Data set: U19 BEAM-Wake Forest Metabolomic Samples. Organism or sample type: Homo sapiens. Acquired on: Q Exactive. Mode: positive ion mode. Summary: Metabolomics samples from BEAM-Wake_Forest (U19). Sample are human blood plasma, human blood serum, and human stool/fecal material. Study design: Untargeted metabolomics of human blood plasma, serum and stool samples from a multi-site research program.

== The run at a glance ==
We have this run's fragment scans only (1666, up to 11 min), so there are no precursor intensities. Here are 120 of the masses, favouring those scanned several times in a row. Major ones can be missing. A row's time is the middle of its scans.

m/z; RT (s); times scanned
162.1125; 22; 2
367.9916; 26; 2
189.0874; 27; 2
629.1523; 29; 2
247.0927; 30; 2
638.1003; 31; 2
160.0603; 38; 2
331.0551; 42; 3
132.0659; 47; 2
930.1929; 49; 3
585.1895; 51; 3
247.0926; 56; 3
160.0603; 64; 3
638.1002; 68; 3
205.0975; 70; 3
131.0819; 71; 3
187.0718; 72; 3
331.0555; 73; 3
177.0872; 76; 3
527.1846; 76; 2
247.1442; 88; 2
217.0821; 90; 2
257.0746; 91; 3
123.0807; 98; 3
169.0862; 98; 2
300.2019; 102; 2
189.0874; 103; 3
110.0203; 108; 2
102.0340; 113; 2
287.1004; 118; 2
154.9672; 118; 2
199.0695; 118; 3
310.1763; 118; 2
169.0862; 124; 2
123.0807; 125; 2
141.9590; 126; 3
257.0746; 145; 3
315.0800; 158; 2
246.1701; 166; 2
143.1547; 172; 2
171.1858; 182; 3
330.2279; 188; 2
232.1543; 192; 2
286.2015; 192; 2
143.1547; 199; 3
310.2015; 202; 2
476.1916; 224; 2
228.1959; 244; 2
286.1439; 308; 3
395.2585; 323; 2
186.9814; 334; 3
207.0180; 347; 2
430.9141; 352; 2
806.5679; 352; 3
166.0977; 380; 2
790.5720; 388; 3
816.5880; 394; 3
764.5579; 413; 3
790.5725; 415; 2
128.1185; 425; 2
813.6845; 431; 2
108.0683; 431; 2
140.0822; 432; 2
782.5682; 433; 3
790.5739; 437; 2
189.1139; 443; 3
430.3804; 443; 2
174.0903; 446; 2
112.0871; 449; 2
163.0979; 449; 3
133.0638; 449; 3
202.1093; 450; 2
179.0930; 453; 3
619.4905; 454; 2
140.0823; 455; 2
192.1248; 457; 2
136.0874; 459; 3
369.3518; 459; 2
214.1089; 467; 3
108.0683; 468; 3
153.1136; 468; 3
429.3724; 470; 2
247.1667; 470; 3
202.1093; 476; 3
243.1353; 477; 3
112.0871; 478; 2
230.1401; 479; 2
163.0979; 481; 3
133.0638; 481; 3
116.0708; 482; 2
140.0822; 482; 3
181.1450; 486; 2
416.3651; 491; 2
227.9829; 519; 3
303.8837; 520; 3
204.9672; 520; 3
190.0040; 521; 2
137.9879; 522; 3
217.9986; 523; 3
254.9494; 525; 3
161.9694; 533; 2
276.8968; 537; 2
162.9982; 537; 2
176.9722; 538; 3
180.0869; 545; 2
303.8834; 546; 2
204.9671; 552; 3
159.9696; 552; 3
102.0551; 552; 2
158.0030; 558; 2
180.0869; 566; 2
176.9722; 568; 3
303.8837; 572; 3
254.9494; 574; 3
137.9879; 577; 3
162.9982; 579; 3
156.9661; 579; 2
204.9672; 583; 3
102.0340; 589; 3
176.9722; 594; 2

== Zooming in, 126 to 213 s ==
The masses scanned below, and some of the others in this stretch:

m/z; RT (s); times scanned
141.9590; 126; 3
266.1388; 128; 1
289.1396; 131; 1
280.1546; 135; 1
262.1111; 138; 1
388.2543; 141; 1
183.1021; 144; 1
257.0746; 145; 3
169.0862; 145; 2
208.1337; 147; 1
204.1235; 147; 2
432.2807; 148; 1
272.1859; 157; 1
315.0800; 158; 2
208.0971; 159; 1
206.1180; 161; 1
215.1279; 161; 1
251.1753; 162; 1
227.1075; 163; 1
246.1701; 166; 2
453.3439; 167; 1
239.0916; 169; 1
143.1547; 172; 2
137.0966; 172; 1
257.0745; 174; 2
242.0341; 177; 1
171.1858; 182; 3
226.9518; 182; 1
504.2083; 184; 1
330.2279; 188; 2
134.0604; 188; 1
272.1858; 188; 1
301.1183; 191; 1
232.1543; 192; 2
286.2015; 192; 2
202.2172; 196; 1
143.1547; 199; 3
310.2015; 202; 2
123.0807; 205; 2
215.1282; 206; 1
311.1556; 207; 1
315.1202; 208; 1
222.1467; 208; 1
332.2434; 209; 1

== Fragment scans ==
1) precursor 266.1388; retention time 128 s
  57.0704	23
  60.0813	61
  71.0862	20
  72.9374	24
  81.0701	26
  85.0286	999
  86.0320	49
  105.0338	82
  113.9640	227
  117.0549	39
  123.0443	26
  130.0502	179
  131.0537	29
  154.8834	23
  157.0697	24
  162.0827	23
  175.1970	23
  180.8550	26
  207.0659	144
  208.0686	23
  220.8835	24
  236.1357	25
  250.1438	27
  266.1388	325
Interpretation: Ion formula C14H20NO4+; adduct and structure open.
Peak formulas, by exact mass: 60.0813 C3H10N+ | 85.0286 C4H5O2+ | 105.0338 C7H5O+ | 130.0502 C5H8NO3+ | 207.0659 C11H11O4+ | 266.1388 precursor

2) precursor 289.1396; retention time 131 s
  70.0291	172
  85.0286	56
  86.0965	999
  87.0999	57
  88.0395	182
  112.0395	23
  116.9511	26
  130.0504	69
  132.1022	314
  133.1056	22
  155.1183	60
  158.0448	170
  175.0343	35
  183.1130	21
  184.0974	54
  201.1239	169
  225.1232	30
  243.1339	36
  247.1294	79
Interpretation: Ion C12H21N2O6+, likely [M+H]+ of C12H20N2O6; structure open. Class: Carboxylic acids and derivatives.
Peak formulas, by exact mass: 70.0291 C3H4NO+ | 85.0286 C4H5O2+ | 86.0965 C5H12N+ | 88.0395 C3H6NO2+ | 130.0504 C5H8NO3+ | 132.1022 C6H14NO2+ | 155.1183 C8H15N2O+ | 158.0448 C6H8NO4+ | 184.0974 C9H14NO3+ | 201.1239 C9H17N2O3+ | 247.1294 C10H19N2O5+

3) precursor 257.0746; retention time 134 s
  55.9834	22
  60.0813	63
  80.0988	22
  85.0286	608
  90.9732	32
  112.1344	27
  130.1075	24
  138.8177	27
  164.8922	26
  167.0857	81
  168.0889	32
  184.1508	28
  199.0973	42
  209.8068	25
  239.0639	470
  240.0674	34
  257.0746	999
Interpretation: Ion formula C8H14N2NaO6+; adduct and structure open. Possibly formed in the source.
Peak formulas, by exact mass: 60.0813 C3H10N+ | 85.0286 C4H5O2+ | 239.0639 C8H12N2NaO5+ | 257.0746 precursor

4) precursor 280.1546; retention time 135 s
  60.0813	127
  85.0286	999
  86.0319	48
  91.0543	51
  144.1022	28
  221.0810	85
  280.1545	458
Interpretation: Putatively Phenylacetyl-carnitine (C15H22NO4, [M]+): C[N+](C)(C)CC(CC(=O)O)OC(=O)Cc1ccccc1.
Peak formulas, by exact mass: 60.0813 C3H10N+ protonated trimethylamine | 85.0286 C4H5O2+ acylcarnitine marker | 91.0543 C7H7+ benzyl/tropylium | 144.1022 C7H14NO2+ | 221.0810 C12H13O4+ (*CC(CC(=O)O)OC(=O)Cc1ccccc1) | 280.1545 precursor

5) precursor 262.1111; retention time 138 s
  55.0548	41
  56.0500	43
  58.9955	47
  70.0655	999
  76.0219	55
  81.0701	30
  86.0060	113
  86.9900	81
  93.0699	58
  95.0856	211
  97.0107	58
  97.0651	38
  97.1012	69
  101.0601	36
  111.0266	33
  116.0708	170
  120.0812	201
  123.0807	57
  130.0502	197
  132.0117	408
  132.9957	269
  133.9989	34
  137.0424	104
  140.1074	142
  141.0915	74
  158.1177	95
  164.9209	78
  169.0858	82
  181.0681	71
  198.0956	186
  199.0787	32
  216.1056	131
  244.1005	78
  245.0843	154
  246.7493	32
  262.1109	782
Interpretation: Ion C11H20NO4S+, likely [M+H]+ of C11H19NO4S; structure open. Class: Carboxylic acids and derivatives.
Peak formulas, by exact mass: 55.0548 C4H7+ | 56.0500 C3H6N+ | 58.9955 C2H3S+ | 70.0655 C4H8N+ | 76.0219 C2H6NS+ | 86.0060 C3H4NS+ | 86.9900 C3H3OS+ | 93.0699 C7H9+ | 95.0856 C7H11+ | 97.0107 C5H5S+ | 97.1012 C7H13+ | 116.0708 C5H10NO2+ | 120.0812 C8H10N+ | 123.0807 C8H11O+ | 130.0502 C5H8NO3+ | 132.0117 C4H6NO2S+ | 132.9957 C4H5O3S+ | 137.0424 C8H9S+ | 140.1074 C8H14NO+ | 141.0915 C8H13O2+ | 158.1177 C8H16NO2+ | 169.0858 C9H13O3+ | 181.0681 C10H13OS+ | 198.0956 C10H16NOS+ | 216.1056 C10H18NO2S+ | 244.1005 C11H18NO3S+ | 245.0843 C11H17O4S+ | 262.1109 precursor
Candidates for C11H19NO4S [M+H]+, with the chance of each: O=C(O)CCCCCCC1NC(C(=O)O)CS1 (in silico): 19% | other: 81%

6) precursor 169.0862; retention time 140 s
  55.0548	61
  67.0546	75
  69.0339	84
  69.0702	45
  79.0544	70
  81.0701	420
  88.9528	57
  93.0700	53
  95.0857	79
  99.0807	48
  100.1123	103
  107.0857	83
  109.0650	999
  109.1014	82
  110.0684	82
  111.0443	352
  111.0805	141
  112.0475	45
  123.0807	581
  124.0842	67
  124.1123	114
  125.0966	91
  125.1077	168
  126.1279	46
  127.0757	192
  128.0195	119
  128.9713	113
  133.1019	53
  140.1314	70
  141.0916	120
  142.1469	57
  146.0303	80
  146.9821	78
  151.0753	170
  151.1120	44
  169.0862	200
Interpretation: Ion formula C9H13O3+; adduct and structure open.
Peak formulas, by exact mass: 55.0548 C4H7+ | 67.0546 C5H7+ | 69.0339 C4H5O+ | 69.0702 C5H9+ | 79.0544 C6H7+ | 81.0701 C6H9+ | 93.0700 C7H9+ | 95.0857 C7H11+ | 99.0807 C6H11O+ | 107.0857 C8H11+ | 109.0650 C7H9O+ | 111.0443 C6H7O2+ | 111.0805 C7H11O+ | 123.0807 C8H11O+ | 125.0966 C8H13O+ | 127.0757 C7H11O2+ | 141.0916 C8H13O2+ | 151.0753 C9H11O2+ | 169.0862 precursor

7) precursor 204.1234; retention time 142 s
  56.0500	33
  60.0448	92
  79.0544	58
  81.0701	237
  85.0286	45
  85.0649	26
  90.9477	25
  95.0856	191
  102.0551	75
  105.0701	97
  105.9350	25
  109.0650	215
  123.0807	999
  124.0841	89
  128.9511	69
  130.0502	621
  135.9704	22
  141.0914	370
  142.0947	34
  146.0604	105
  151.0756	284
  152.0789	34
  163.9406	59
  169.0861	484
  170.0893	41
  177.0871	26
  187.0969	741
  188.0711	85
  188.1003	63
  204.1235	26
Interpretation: Ion formula C9H18NO4+; adduct and structure open.
Peak formulas, by exact mass: 60.0448 C2H6NO+ | 79.0544 C6H7+ | 81.0701 C6H9+ | 85.0286 C4H5O2+ | 95.0856 C7H11+ | 102.0551 C4H8NO2+ | 105.0701 C8H9+ | 109.0650 C7H9O+ | 123.0807 C8H11O+ | 130.0502 C5H8NO3+ | 141.0914 C8H13O2+ | 151.0756 C9H11O2+ | 169.0861 C9H13O3+ | 187.0969 C9H15O4+ | 204.1235 precursor

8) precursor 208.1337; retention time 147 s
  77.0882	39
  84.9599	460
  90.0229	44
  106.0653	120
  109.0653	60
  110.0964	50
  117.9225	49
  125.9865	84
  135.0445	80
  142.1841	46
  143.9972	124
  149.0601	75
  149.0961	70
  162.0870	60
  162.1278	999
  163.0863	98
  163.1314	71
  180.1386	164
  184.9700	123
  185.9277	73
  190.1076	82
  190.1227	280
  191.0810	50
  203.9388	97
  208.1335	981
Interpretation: Ion formula C12H18NO2+; adduct and structure open. Class: Pyridines and derivatives.
Peak formulas, by exact mass: 106.0653 C7H8N+ | 109.0653 C7H9O+ | 110.0964 C7H12N+ | 135.0445 C8H7O2+ | 149.0601 C9H9O2+ | 149.0961 C10H13O+ | 162.1278 C11H16N+ | 180.1386 C11H18NO+ | 190.1227 C12H16NO+ | 208.1335 precursor

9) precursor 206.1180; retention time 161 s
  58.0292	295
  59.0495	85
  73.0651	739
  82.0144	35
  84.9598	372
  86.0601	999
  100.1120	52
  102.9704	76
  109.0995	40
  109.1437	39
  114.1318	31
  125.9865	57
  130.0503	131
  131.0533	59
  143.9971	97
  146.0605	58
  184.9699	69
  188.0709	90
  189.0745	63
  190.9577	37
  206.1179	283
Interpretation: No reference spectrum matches. No formula scored well. By mass alone: 100.1120 C6H14N+, 86.0601 C4H8NO+, 73.0651 C4H9O+, 59.0495 C3H7O+, 58.0292 C2H4NO+.

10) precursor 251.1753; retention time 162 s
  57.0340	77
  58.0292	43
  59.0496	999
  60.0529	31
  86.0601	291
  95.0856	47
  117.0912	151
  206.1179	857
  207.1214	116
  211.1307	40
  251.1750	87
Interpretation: rivastigmine, CCN(C)C(=O)Oc1cccc(C(C)N(C)C)c1; C14H22N2O2, [M+H]+. No standard was run. Class: Benzene and substituted derivatives.
Peak formulas, by exact mass: 57.0340 C3H5O+ | 58.0292 C2H4NO+ | 59.0496 C3H7O+ | 86.0601 C4H8NO+ (*C(=O)N(C)CC) | 95.0856 C7H11+ | 117.0912 C6H13O2+ | 206.1179 C12H16NO2+ | 251.1750 precursor
Candidates for C14H22N2O2 [M+H]+, with the chance of each: rivastigmine, CCN(C)C(=O)Oc1cccc(C(C)N(C)C)c1: 97% | other: 3%

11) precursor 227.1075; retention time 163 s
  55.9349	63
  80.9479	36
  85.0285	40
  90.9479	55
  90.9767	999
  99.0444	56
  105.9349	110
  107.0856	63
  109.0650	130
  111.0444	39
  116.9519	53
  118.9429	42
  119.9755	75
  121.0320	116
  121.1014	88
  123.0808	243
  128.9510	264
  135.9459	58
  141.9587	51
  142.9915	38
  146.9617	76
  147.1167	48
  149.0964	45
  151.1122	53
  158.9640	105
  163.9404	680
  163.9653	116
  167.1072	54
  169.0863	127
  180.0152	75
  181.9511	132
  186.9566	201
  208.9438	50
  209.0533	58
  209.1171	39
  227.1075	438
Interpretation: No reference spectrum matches. No formula scored well. By mass alone: 151.1122 C10H15O+, 121.1014 C9H13+, 109.0650 C7H9O+, 107.0856 C8H11+.

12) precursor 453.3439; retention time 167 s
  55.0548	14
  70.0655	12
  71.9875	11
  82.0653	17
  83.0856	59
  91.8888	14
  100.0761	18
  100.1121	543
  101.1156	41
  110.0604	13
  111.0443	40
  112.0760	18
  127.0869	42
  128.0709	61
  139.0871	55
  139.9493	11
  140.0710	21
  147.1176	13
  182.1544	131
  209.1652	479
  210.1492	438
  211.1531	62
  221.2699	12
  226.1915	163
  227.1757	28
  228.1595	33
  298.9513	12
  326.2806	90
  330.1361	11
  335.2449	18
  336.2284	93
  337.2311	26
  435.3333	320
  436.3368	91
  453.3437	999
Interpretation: Ion formula C24H45N4O4+; adduct and structure open. Class: Lactams.
Peak formulas, by exact mass: 83.0856 C6H11+ | 100.1121 C6H14N+ | 111.0443 C6H7O2+ | 127.0869 C6H11N2O+ | 128.0709 C6H10NO2+ | 139.0871 C7H11N2O+ | 182.1544 C11H20NO+ | 209.1652 C12H21N2O+ | 210.1492 C12H20NO2+ | 226.1915 C12H24N3O+ | 227.1757 C12H23N2O2+ | 228.1595 C12H22NO3+ | 326.2806 C18H36N3O2+ | 336.2284 C18H30N3O3+ | 435.3333 C24H43N4O3+ | 453.3437 precursor

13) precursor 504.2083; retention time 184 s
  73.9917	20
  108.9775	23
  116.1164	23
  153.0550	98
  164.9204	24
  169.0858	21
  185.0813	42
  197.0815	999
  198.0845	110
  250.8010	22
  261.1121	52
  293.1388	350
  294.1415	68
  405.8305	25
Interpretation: Ion C22H34NO12+, likely [M+NH4]+ of C22H30O12; structure open.
Peak formulas, by exact mass: 153.0550 C8H9O3+ | 185.0813 C9H13O4+ | 197.0815 C10H13O4+ | 261.1121 C15H17O4+ | 293.1388 C16H21O5+

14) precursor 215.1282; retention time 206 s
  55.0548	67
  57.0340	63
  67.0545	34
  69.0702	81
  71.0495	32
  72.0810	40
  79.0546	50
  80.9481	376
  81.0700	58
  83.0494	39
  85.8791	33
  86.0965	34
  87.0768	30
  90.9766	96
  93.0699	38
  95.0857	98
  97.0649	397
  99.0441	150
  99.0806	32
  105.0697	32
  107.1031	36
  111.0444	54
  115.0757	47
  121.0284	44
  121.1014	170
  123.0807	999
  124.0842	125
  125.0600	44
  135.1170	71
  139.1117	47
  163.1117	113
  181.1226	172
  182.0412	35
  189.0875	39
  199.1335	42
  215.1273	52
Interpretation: Ion C11H19O4+, likely [M+H]+ of C11H18O4; structure open.
Peak formulas, by exact mass: 55.0548 C4H7+ | 57.0340 C3H5O+ | 69.0702 C5H9+ | 79.0546 C6H7+ | 81.0700 C6H9+ | 95.0857 C7H11+ | 97.0649 C6H9O+ | 99.0441 C5H7O2+ | 111.0444 C6H7O2+ | 115.0757 C6H11O2+ | 121.1014 C9H13+ | 123.0807 C8H11O+ | 125.0600 C7H9O2+ | 135.1170 C10H15+ | 139.1117 C9H15O+ | 215.1273 precursor
Candidates for C11H18O4 [M+H]+, with the chance of each: COC1OC2(C)CC3CCCCC31OO2: 13% | other: 87%

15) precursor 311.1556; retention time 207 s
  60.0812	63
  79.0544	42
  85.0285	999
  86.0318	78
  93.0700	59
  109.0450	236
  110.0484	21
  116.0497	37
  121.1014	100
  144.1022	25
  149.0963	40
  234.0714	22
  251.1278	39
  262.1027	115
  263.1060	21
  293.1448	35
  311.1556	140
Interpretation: Ion formula C19H20FN2O+; adduct and structure open. Much of the strong signal is not assigned to this ion.

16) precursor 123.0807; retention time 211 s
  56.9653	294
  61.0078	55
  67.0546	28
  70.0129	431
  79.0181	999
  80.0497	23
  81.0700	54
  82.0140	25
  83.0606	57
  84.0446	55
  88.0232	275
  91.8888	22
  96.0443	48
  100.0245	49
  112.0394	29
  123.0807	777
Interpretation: Ion C8H11O+, likely [M+H]+ of C8H10O; structure open.

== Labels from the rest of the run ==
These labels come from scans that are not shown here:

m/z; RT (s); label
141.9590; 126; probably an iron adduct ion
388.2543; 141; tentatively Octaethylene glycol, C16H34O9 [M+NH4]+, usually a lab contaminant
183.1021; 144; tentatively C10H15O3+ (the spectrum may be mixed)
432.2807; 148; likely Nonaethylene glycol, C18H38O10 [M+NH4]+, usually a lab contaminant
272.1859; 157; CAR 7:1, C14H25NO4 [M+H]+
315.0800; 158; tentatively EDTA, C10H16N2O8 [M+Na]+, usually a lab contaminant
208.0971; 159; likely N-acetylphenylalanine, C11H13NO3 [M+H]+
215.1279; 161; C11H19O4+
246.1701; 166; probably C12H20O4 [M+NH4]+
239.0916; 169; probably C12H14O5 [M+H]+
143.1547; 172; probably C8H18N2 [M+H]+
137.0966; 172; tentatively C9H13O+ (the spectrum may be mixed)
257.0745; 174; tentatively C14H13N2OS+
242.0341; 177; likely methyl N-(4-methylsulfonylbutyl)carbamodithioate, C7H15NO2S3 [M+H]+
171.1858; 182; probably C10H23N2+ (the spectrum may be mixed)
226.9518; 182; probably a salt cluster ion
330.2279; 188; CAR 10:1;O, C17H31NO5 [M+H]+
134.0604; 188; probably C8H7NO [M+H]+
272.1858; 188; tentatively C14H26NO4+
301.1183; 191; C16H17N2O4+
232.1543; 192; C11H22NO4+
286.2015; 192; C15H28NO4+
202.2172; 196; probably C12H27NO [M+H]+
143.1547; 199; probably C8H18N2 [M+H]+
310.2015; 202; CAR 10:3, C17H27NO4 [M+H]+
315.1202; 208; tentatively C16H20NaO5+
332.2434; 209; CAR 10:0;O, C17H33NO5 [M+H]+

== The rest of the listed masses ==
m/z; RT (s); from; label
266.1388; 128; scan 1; C14H20NO4+
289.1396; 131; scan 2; probably C12H20N2O6 [M+H]+
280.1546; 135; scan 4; putatively Phenylacetyl-carnitine, C15H22NO4 [M]+
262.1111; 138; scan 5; probably C11H19NO4S [M+H]+
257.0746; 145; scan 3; probably C8H14N2NaO6+
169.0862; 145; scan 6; C9H13O3+
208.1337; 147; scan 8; C12H18NO2+
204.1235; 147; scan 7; C9H18NO4+
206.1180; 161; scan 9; not assigned
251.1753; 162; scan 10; rivastigmine, C14H22N2O2 [M+H]+
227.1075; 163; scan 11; not assigned
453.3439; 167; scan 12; C24H45N4O4+
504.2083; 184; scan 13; probably C22H30O12 [M+NH4]+
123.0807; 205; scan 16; probably C8H10O [M+H]+
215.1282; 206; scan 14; probably C11H18O4 [M+H]+
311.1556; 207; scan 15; probably C19H20FN2O+ (the spectrum may be mixed)
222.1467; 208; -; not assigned